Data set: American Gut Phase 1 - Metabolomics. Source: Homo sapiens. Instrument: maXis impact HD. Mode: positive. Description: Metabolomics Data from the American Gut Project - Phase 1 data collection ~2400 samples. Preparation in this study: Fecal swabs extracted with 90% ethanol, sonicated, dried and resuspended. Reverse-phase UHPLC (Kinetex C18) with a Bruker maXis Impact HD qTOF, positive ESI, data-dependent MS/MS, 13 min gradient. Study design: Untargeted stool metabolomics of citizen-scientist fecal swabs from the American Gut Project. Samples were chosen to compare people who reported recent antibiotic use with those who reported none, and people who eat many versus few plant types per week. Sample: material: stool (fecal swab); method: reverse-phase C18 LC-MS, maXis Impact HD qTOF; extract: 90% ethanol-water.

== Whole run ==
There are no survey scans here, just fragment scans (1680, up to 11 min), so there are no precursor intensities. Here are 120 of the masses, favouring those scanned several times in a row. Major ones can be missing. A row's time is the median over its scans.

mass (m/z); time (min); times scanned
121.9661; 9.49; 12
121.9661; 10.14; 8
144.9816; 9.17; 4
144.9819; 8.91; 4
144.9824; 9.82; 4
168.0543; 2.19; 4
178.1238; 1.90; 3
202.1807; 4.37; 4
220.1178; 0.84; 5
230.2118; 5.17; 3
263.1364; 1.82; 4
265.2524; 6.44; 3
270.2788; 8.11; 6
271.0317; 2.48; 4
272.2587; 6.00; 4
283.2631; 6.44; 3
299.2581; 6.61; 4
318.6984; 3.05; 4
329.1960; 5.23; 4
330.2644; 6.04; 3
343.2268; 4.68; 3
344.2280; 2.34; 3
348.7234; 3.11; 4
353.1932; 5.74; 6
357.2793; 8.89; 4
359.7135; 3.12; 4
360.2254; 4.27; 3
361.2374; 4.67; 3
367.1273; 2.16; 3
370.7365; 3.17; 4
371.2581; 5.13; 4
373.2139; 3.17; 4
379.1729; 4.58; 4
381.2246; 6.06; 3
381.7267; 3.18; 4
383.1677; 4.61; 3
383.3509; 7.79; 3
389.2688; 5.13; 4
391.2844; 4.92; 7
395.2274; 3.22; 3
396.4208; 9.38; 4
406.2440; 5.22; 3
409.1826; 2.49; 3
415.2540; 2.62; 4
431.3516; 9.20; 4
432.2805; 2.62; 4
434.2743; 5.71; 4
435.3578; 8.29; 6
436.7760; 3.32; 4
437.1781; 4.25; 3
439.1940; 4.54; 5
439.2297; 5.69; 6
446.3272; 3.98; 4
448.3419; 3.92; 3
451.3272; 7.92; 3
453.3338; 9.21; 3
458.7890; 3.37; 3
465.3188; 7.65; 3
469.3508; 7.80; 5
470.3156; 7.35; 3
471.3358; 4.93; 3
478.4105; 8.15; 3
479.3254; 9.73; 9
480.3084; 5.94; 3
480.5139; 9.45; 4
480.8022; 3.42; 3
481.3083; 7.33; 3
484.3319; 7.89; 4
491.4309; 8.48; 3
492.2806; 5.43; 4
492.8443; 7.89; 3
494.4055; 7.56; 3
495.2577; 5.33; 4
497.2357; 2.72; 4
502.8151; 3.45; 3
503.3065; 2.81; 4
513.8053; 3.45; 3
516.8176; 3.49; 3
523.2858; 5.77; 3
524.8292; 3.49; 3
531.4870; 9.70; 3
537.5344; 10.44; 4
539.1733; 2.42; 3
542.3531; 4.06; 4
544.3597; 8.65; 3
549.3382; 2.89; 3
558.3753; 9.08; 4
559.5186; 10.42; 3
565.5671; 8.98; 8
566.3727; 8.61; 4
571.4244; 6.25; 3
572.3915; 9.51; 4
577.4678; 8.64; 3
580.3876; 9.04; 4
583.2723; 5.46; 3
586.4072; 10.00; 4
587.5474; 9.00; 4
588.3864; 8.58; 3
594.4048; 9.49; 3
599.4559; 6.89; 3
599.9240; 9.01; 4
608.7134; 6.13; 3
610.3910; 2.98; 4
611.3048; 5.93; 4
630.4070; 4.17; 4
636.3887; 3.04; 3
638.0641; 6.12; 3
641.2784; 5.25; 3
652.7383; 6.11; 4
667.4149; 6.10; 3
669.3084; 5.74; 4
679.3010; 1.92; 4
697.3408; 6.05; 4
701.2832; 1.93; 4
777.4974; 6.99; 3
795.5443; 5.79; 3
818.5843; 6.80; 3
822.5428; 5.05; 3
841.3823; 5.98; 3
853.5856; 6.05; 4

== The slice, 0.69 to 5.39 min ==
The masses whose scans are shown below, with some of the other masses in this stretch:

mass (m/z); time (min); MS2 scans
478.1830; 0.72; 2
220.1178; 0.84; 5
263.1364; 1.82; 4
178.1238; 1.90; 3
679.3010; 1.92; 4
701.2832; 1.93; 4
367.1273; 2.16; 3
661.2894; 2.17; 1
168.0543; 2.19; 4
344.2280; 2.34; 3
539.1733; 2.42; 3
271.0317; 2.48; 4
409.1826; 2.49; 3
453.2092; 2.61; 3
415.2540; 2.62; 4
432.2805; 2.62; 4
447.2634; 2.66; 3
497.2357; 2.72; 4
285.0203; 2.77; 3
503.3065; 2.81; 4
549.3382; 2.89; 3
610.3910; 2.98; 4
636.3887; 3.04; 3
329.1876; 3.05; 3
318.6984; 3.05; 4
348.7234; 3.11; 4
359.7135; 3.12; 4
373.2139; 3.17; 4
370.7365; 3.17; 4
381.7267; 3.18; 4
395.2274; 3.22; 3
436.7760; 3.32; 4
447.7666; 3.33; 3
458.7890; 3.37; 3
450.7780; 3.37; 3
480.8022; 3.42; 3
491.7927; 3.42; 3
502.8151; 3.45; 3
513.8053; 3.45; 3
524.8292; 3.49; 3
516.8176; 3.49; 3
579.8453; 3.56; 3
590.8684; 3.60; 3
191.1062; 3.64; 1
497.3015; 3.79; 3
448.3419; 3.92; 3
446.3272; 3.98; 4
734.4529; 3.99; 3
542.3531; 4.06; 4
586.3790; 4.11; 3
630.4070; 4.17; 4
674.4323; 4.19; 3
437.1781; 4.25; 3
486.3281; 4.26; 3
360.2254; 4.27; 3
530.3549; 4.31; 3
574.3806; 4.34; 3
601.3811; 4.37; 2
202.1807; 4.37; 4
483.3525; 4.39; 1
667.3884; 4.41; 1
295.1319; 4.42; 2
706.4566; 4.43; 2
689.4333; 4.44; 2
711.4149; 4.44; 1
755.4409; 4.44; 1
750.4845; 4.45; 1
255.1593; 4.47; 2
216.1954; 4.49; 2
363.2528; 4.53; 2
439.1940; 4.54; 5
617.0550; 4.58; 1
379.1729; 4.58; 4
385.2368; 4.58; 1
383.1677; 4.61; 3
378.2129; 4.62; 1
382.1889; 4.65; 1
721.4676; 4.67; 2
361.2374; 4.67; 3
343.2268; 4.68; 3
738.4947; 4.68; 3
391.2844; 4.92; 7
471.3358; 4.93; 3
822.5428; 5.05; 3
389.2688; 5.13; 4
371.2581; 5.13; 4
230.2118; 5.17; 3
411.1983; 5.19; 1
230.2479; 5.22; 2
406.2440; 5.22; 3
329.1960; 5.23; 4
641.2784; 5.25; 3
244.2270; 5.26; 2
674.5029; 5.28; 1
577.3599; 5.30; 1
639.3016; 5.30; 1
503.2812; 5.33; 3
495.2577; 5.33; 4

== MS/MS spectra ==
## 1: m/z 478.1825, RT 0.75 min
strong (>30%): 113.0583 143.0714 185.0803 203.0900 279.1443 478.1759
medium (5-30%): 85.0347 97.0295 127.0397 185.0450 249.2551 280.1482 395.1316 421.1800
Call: Low-mass fragments fit 127.0397 C6H7O3+.

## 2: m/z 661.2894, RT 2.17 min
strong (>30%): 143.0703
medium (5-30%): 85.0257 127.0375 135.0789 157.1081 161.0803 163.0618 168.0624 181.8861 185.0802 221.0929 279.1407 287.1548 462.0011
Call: Low-mass fragments fit 143.0703 C7H11O3+.

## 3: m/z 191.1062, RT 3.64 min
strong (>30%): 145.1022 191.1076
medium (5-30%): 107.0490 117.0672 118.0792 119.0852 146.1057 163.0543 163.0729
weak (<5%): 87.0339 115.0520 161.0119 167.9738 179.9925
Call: The ion is C12H15O2+. May be an in-source fragment.

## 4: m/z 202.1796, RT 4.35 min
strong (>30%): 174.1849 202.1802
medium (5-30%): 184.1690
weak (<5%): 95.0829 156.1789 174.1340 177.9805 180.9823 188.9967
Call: Likely formula C11H23NO2 ([M+H]+, ion C11H24NO2+). Confidence 0.76.
Assigned peaks:
  m/z 202.1802 precursor
  m/z 184.1690 C11H22NO+ (H2O lost)
  m/z 174.1849 C10H24NO+ (CO lost)

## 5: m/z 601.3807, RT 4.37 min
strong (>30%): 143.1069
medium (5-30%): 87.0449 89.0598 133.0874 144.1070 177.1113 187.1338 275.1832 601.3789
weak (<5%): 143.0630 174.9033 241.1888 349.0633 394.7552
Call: Tentative composition C28H57O13+. This scan alone may not settle the call. Confidence 0.82.
Assigned peaks:
  m/z 601.3789 precursor
  m/z 275.1832 C14H27O5+
  m/z 177.1113 C8H17O4+
  m/z 143.1069 C8H15O2+
  m/z 89.0598 C4H9O2+
  m/z 87.0449 C4H7O2+
Candidates for C28H56O13 [M+H]+, with the chance of each:
  CCC(C)(C)C(=O)OCCOCCOCCOCCOCCOCCOCCOCCOCCOCCOCCO 0.11
  CCCCCC(=O)OCCOCCOCCOCCOCCOCCOCCOCCOCCOCCOCCO 0.03
  none of these 0.86

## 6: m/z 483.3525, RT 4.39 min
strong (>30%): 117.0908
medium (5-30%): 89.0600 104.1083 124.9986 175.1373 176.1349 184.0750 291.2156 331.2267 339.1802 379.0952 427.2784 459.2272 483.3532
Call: Tentatively PPG (8), CC(O)COC(C)COC(C)COC(C)COC(C)COC(C)COC(C)COC(C)CO (C24H50O9, [M+H]+).

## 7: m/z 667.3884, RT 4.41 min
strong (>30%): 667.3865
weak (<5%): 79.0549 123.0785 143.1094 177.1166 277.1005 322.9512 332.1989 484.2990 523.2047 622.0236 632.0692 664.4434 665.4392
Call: Tentative composition C30H60NaO14+. Another ion of the same compound would help confirm this.

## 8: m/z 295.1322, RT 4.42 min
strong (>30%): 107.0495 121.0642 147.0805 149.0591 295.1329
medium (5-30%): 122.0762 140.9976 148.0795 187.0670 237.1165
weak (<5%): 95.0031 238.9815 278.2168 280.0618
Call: The ion is C19H19O3+. This scan alone may not settle the call. Confidence 0.97.
Assigned peaks:
  m/z 295.1329 precursor
  m/z 149.0591 C9H9O2+
  m/z 147.0805 C10H11O+
  m/z 121.0642 C8H9O+
  m/z 107.0495 C7H7O+

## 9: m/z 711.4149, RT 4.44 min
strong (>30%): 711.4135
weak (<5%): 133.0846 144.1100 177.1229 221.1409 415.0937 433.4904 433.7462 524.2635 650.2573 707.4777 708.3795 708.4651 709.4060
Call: Tentative composition C32H64NaO15+. Another ion of the same compound would help confirm this.

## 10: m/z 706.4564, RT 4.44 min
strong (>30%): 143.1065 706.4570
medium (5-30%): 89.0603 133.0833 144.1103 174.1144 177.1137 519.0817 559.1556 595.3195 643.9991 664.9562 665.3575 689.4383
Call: Tentative composition C32H68NO15+. This scan alone may not settle the call.

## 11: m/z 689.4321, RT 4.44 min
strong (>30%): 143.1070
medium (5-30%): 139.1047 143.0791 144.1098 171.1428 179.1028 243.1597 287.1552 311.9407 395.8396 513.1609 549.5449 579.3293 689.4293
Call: Tentative composition C32H65O15+. Another ion of the same compound would help confirm this.

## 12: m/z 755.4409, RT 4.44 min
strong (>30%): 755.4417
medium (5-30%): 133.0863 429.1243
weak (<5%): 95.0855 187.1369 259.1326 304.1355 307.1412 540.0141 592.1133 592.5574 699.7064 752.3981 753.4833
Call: Tentative composition C34H68NaO16+. Another ion of the same compound would help confirm this.

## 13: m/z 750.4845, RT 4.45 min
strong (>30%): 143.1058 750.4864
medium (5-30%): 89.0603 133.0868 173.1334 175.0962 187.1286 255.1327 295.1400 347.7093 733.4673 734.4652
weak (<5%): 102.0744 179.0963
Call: Likely formula C34H68O16 ([M+NH4]+, ion C34H72NO16+). This scan alone may not settle the call. Confidence 0.82.
Assigned peaks:
  m/z 750.4864 precursor
  m/z 295.1400 C15H21NO5+•
  m/z 175.0962 C8H15O4+
  m/z 143.1058 C8H15O2+
  m/z 89.0603 C4H9O2+
Candidates for C34H68O16 [M+NH4]+, with the chance of each:
  CCCCCC(=O)OCCOCCOCCOCCOCCOCCOCCOCCOCCOCCOCCOCCOCCOCCO (in silico) 0.16
  none of these 0.84

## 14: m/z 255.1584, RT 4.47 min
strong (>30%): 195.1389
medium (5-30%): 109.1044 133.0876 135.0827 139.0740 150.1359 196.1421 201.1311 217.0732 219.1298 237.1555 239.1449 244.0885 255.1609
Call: Tentative composition C14H23O4+. This scan alone may not settle the call.

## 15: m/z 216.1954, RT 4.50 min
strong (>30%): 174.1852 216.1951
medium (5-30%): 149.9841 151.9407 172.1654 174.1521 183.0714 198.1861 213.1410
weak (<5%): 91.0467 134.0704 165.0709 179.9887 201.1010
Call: Likely formula C12H25NO2 ([M+H]+, ion C12H26NO2+). This scan alone may not settle the call. Confidence 0.83.
Assigned peaks:
  m/z 216.1951 precursor
  m/z 174.1852 C10H24NO+ (C2H2O lost)

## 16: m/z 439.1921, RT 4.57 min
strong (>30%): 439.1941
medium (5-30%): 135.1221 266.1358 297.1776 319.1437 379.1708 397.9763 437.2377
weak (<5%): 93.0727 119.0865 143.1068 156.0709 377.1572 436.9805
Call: Tentative composition C20H32NaO9+. This scan alone may not settle the call.

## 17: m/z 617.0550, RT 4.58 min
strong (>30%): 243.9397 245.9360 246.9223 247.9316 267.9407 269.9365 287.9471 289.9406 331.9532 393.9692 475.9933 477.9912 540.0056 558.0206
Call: Reads as inorganic or metal-containing ion. Confidence 0.80.

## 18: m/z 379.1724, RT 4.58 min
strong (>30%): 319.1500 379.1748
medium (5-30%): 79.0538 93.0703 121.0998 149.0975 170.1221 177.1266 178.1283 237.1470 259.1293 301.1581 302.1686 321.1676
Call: Precursor loses C2H4O2 to 319.1500. Low-mass fragments fit 93.0703 C7H9+, 79.0538 C6H7+.

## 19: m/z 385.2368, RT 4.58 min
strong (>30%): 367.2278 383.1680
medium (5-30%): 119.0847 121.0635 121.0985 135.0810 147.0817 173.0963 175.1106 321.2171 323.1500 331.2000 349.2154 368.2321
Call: The ion is C24H33O4+. This scan alone may not settle the call.

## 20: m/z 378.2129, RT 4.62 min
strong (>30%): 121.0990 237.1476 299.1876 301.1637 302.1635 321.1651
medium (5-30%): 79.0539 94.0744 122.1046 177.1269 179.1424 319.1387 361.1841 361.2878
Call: The ion is C17H32NO8+. This scan alone may not settle the call. Much of the strong signal is not assigned to this ion.

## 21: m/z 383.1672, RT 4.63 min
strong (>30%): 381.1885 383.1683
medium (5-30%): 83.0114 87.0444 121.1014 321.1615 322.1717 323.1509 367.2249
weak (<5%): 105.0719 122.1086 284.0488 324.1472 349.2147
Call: Tentative composition C17H28NaO8+. This scan alone may not settle the call.

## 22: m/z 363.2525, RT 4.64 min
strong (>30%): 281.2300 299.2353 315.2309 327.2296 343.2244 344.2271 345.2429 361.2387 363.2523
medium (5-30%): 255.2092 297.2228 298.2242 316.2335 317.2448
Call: The ion is C22H35O4+.

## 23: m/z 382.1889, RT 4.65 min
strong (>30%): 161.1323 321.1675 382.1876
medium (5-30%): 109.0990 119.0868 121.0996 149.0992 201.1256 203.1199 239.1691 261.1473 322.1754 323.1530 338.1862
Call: Low-mass fragments fit 161.1323 C12H17+.

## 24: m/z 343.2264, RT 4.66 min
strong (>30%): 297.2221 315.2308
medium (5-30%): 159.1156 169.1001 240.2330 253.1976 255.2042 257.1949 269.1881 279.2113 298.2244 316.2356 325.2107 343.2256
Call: Likely formula C22H30O3 ([M+H]+, ion C22H31O3+). This scan alone may not settle the call. Confidence 0.72.
Assigned peaks:
  m/z 343.2256 precursor
  m/z 315.2308 C21H31O2+ (CO lost)
  m/z 297.2221 C21H29O+ (CH2O2 lost)
  m/z 279.2113 C21H27+ (CH2O2 + H2O lost)
  m/z 269.1881 C19H25O+ (C3H6O2 lost)
  m/z 169.1001 C13H13+
  m/z 159.1156 C12H15+
Candidates for C22H30O3 [M+H]+, with the chance of each:
  Trimegestone, CC(O)C(=O)C1(C)CCC2C3CCC4=CC(=O)CCC4=C3CCC21C 0.08
  CC12C=CC(=O)CC1CCC1C2CCC2(C)C1CCC21CC(=O)CO1 0.03
  none of these 0.89

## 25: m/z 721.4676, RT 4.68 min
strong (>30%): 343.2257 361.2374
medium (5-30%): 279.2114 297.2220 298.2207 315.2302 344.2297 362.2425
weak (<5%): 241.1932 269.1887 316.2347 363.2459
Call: Tentative composition C44H65O8+. Confidence 0.51.
Assigned peaks:
  m/z 361.2374 C22H33O4+
  m/z 343.2257 C22H31O3+
  m/z 315.2302 C21H31O2+
  m/z 297.2220 C21H29O+
  m/z 279.2114 C21H27+

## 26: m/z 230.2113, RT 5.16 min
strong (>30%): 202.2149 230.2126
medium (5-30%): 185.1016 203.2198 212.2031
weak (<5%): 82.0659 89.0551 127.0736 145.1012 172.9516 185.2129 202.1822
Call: The ion is C13H28NO2+. This scan alone may not settle the call.

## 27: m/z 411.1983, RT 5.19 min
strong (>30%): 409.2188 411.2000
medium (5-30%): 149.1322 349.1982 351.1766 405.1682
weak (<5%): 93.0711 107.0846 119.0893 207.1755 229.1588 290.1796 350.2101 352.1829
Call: The ion is C19H32NaO8+. This scan alone may not settle the call.

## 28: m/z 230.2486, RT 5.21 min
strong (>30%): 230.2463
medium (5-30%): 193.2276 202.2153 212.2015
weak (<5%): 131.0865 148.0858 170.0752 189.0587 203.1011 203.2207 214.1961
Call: Likely formula C14H31NO ([M+H]+, ion C14H32NO+).

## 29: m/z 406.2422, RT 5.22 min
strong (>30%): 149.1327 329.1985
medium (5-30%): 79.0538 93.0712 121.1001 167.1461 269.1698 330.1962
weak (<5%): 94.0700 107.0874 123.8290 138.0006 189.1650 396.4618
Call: Tentative composition C19H36NO8+. This scan alone may not settle the call. Confidence 0.83.
Assigned peaks:
  m/z 149.1327 C11H17+
  m/z 121.1001 C9H13+
  m/z 79.0538 C6H7+

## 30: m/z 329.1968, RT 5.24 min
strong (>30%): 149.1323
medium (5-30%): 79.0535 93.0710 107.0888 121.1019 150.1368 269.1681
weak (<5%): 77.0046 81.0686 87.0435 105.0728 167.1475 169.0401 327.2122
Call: Likely formula C17H28O6 ([M+H]+, ion C17H29O6+). This scan alone may not settle the call. Confidence 0.88.
Assigned peaks:
  m/z 149.1323 C11H17+
  m/z 121.1019 C9H13+
  m/z 79.0535 C6H7+

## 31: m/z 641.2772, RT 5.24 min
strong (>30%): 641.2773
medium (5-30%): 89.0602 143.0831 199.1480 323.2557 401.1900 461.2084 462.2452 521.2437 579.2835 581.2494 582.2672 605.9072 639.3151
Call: Tentative composition C29H46NaO14+. This scan alone may not settle the call.

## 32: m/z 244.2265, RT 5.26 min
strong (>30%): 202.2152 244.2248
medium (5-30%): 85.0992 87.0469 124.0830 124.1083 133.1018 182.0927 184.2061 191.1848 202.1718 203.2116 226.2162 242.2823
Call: Precursor loses H2O to 226.2162, C2H2O to 202.2152, C2H4O2 to 184.2061. Candidate ion formulas, none certain: C14H30NO2+ 0.92. The first would be C14H29NO2 as [M+H]+. If C14H30NO2+: fragments: 226.2162 C14H28NO+, 202.2152 C12H28NO+, 184.2061 C12H26N+.

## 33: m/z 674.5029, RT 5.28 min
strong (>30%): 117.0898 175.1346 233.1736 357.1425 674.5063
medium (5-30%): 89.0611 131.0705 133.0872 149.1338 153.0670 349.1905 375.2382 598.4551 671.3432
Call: Tentative composition C33H72NO12+. This scan alone may not settle the call.

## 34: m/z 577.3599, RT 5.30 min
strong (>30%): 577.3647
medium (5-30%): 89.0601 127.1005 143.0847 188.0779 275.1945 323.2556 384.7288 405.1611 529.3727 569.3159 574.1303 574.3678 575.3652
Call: Tentative composition C35H49N2O5+. This scan alone may not settle the call.

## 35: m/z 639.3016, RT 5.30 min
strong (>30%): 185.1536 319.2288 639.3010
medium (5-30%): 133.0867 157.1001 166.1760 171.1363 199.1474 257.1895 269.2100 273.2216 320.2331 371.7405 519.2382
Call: Tentative composition C30H48NaO13+. This scan alone may not settle the call. Confidence 0.72.
Assigned peaks:
  m/z 639.3010 precursor
  m/z 519.2382 C22H40NaO12+
  m/z 273.2216 C19H29O+
  m/z 269.2100 C16H29O3+
  m/z 257.1895 C18H25O+
  m/z 199.1474 C15H19+
  m/z 185.1536 C11H21O2+
  m/z 157.1001 C12H13+

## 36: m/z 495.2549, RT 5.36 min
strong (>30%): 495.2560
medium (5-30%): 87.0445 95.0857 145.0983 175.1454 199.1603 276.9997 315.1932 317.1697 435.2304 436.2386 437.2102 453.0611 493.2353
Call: Tentative composition C24H40NaO9+. This scan alone may not settle the call.

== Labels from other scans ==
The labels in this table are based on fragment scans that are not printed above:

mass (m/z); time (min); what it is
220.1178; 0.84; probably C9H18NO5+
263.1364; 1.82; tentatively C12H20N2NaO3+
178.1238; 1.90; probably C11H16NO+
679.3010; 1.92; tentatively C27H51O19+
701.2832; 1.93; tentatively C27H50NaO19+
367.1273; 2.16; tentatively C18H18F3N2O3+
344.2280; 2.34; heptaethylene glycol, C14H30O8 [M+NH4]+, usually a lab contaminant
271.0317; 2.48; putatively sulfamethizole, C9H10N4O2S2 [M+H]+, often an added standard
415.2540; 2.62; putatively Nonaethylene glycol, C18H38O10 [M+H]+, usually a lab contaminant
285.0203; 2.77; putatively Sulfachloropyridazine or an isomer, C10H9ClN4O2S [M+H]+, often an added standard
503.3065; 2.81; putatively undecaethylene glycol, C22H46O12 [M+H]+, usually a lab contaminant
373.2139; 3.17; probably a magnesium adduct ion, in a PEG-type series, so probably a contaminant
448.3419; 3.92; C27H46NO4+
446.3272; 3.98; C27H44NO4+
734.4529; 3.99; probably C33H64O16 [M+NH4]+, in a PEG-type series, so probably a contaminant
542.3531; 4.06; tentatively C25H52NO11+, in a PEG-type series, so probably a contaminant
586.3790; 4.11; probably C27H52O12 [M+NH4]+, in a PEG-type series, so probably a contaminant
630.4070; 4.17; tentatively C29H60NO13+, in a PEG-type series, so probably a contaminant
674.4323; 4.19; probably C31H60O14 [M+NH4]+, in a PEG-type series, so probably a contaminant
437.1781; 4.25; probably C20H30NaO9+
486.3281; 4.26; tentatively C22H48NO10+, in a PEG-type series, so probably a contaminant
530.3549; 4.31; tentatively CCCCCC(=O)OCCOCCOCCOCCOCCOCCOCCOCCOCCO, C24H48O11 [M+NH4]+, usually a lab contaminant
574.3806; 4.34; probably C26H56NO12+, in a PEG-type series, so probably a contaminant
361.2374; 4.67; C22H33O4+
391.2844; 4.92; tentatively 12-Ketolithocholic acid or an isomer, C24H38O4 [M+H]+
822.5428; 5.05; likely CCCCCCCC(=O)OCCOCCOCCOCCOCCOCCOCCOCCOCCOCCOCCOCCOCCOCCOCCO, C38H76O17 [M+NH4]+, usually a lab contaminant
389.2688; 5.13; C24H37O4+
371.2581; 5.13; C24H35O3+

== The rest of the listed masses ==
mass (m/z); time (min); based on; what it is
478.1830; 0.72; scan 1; unknown
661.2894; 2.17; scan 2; unknown
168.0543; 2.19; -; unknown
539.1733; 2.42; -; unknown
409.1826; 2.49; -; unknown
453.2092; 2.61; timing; probably [M+K]+ of the molecule that gives 415.2540 (putatively Nonaethylene glycol), usually a lab contaminant
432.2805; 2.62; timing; probably [M+NH4]+ of the molecule that gives 415.2540 (putatively Nonaethylene glycol), usually a lab contaminant
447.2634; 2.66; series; probably a PEG-type polymer or detergent, one of a series 44.026 Da apart in neutral mass
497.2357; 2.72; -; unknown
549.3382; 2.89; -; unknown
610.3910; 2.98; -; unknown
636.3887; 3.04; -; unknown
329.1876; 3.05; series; probably a PEG-type polymer or detergent, one of a series 44.026 Da apart in neutral mass
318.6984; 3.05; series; probably a PEG-type polymer or detergent, one of a series 44.026 Da apart in neutral mass
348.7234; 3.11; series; probably a PEG-type polymer or detergent, one of a series 44.026 Da apart in neutral mass
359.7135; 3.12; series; probably a PEG-type polymer or detergent, one of a series 44.026 Da apart in neutral mass
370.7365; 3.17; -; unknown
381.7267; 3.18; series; probably a PEG-type polymer or detergent, one of a series 44.026 Da apart in neutral mass
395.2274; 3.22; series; probably a PEG-type polymer or detergent, one of a series 44.026 Da apart in neutral mass
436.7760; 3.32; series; probably a PEG-type polymer or detergent, one of a series 44.026 Da apart in neutral mass
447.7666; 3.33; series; probably a PEG-type polymer or detergent, one of a series 44.026 Da apart in neutral mass
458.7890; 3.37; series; probably a PEG-type polymer or detergent, one of a series 44.026 Da apart in neutral mass
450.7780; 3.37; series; probably a PEG-type polymer or detergent, one of a series 44.026 Da apart in neutral mass
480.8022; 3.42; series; probably a PEG-type polymer or detergent, one of a series 44.026 Da apart in neutral mass
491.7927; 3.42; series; probably a PEG-type polymer or detergent, one of a series 44.026 Da apart in neutral mass
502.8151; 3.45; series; probably a PEG-type polymer or detergent, one of a series 44.026 Da apart in neutral mass
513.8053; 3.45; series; probably a PEG-type polymer or detergent, one of a series 44.026 Da apart in neutral mass
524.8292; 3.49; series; probably a PEG-type polymer or detergent, one of a series 44.026 Da apart in neutral mass
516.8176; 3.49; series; probably a PEG-type polymer or detergent, one of a series 44.026 Da apart in neutral mass
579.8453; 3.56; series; probably a PEG-type polymer or detergent, one of a series 44.026 Da apart in neutral mass
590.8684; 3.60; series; probably a PEG-type polymer or detergent, one of a series 44.026 Da apart in neutral mass
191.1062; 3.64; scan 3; probably C12H15O2+
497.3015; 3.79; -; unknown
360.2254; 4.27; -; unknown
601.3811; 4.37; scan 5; tentatively C28H57O13+
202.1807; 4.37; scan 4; probably C11H23NO2 [M+H]+
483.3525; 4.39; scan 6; tentatively PPG (8), C24H50O9 [M+H]+, usually a lab contaminant
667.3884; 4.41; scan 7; tentatively C30H60NaO14+
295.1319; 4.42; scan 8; probably C19H19O3+
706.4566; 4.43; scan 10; tentatively C32H68NO15+
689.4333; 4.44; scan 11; tentatively C32H65O15+
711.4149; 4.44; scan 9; tentatively C32H64NaO15+
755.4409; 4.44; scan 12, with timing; probably [M+Na]+ of the molecule that gives 750.4845 (C34H68O16)
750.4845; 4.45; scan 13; probably C34H68O16 [M+NH4]+
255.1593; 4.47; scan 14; tentatively C14H23O4+
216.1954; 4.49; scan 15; probably C12H25NO2 [M+H]+
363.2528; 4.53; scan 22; probably C22H35O4+
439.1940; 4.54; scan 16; tentatively C20H32NaO9+
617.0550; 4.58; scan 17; probably an inorganic or metal-containing ion
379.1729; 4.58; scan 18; unknown
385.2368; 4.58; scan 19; probably C24H33O4+
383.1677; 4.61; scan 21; tentatively C17H28NaO8+
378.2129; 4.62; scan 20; probably C17H32NO8+ (the spectrum may be mixed)
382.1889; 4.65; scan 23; unknown
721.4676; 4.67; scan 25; tentatively C44H65O8+
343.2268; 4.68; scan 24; probably C22H30O3 [M+H]+
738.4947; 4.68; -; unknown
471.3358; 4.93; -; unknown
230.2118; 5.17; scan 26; probably C13H28NO2+
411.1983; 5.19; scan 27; probably C19H32NaO8+
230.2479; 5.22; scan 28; probably C14H31NO [M+H]+
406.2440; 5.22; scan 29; tentatively C19H36NO8+
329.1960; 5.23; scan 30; probably C17H28O6 [M+H]+
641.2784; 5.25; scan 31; tentatively C29H46NaO14+
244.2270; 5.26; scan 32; unknown
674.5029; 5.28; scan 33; tentatively C33H72NO12+
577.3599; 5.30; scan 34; tentatively C35H49N2O5+
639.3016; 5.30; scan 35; tentatively C30H48NaO13+
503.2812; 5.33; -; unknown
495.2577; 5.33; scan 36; tentatively C24H40NaO9+

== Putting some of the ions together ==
- At 2.62 min, 3 masses probably come from one molecule, putatively Nonaethylene glycol (C18H38O10), usually a lab contaminant: 415.2540 [M+H]+, 432.2805 [M+NH4]+ and 453.2092 [M+K]+.
- At 4.45 min, 2 masses probably come from one molecule, C34H68O16: 750.4845 [M+NH4]+ and 755.4409 [M+Na]+.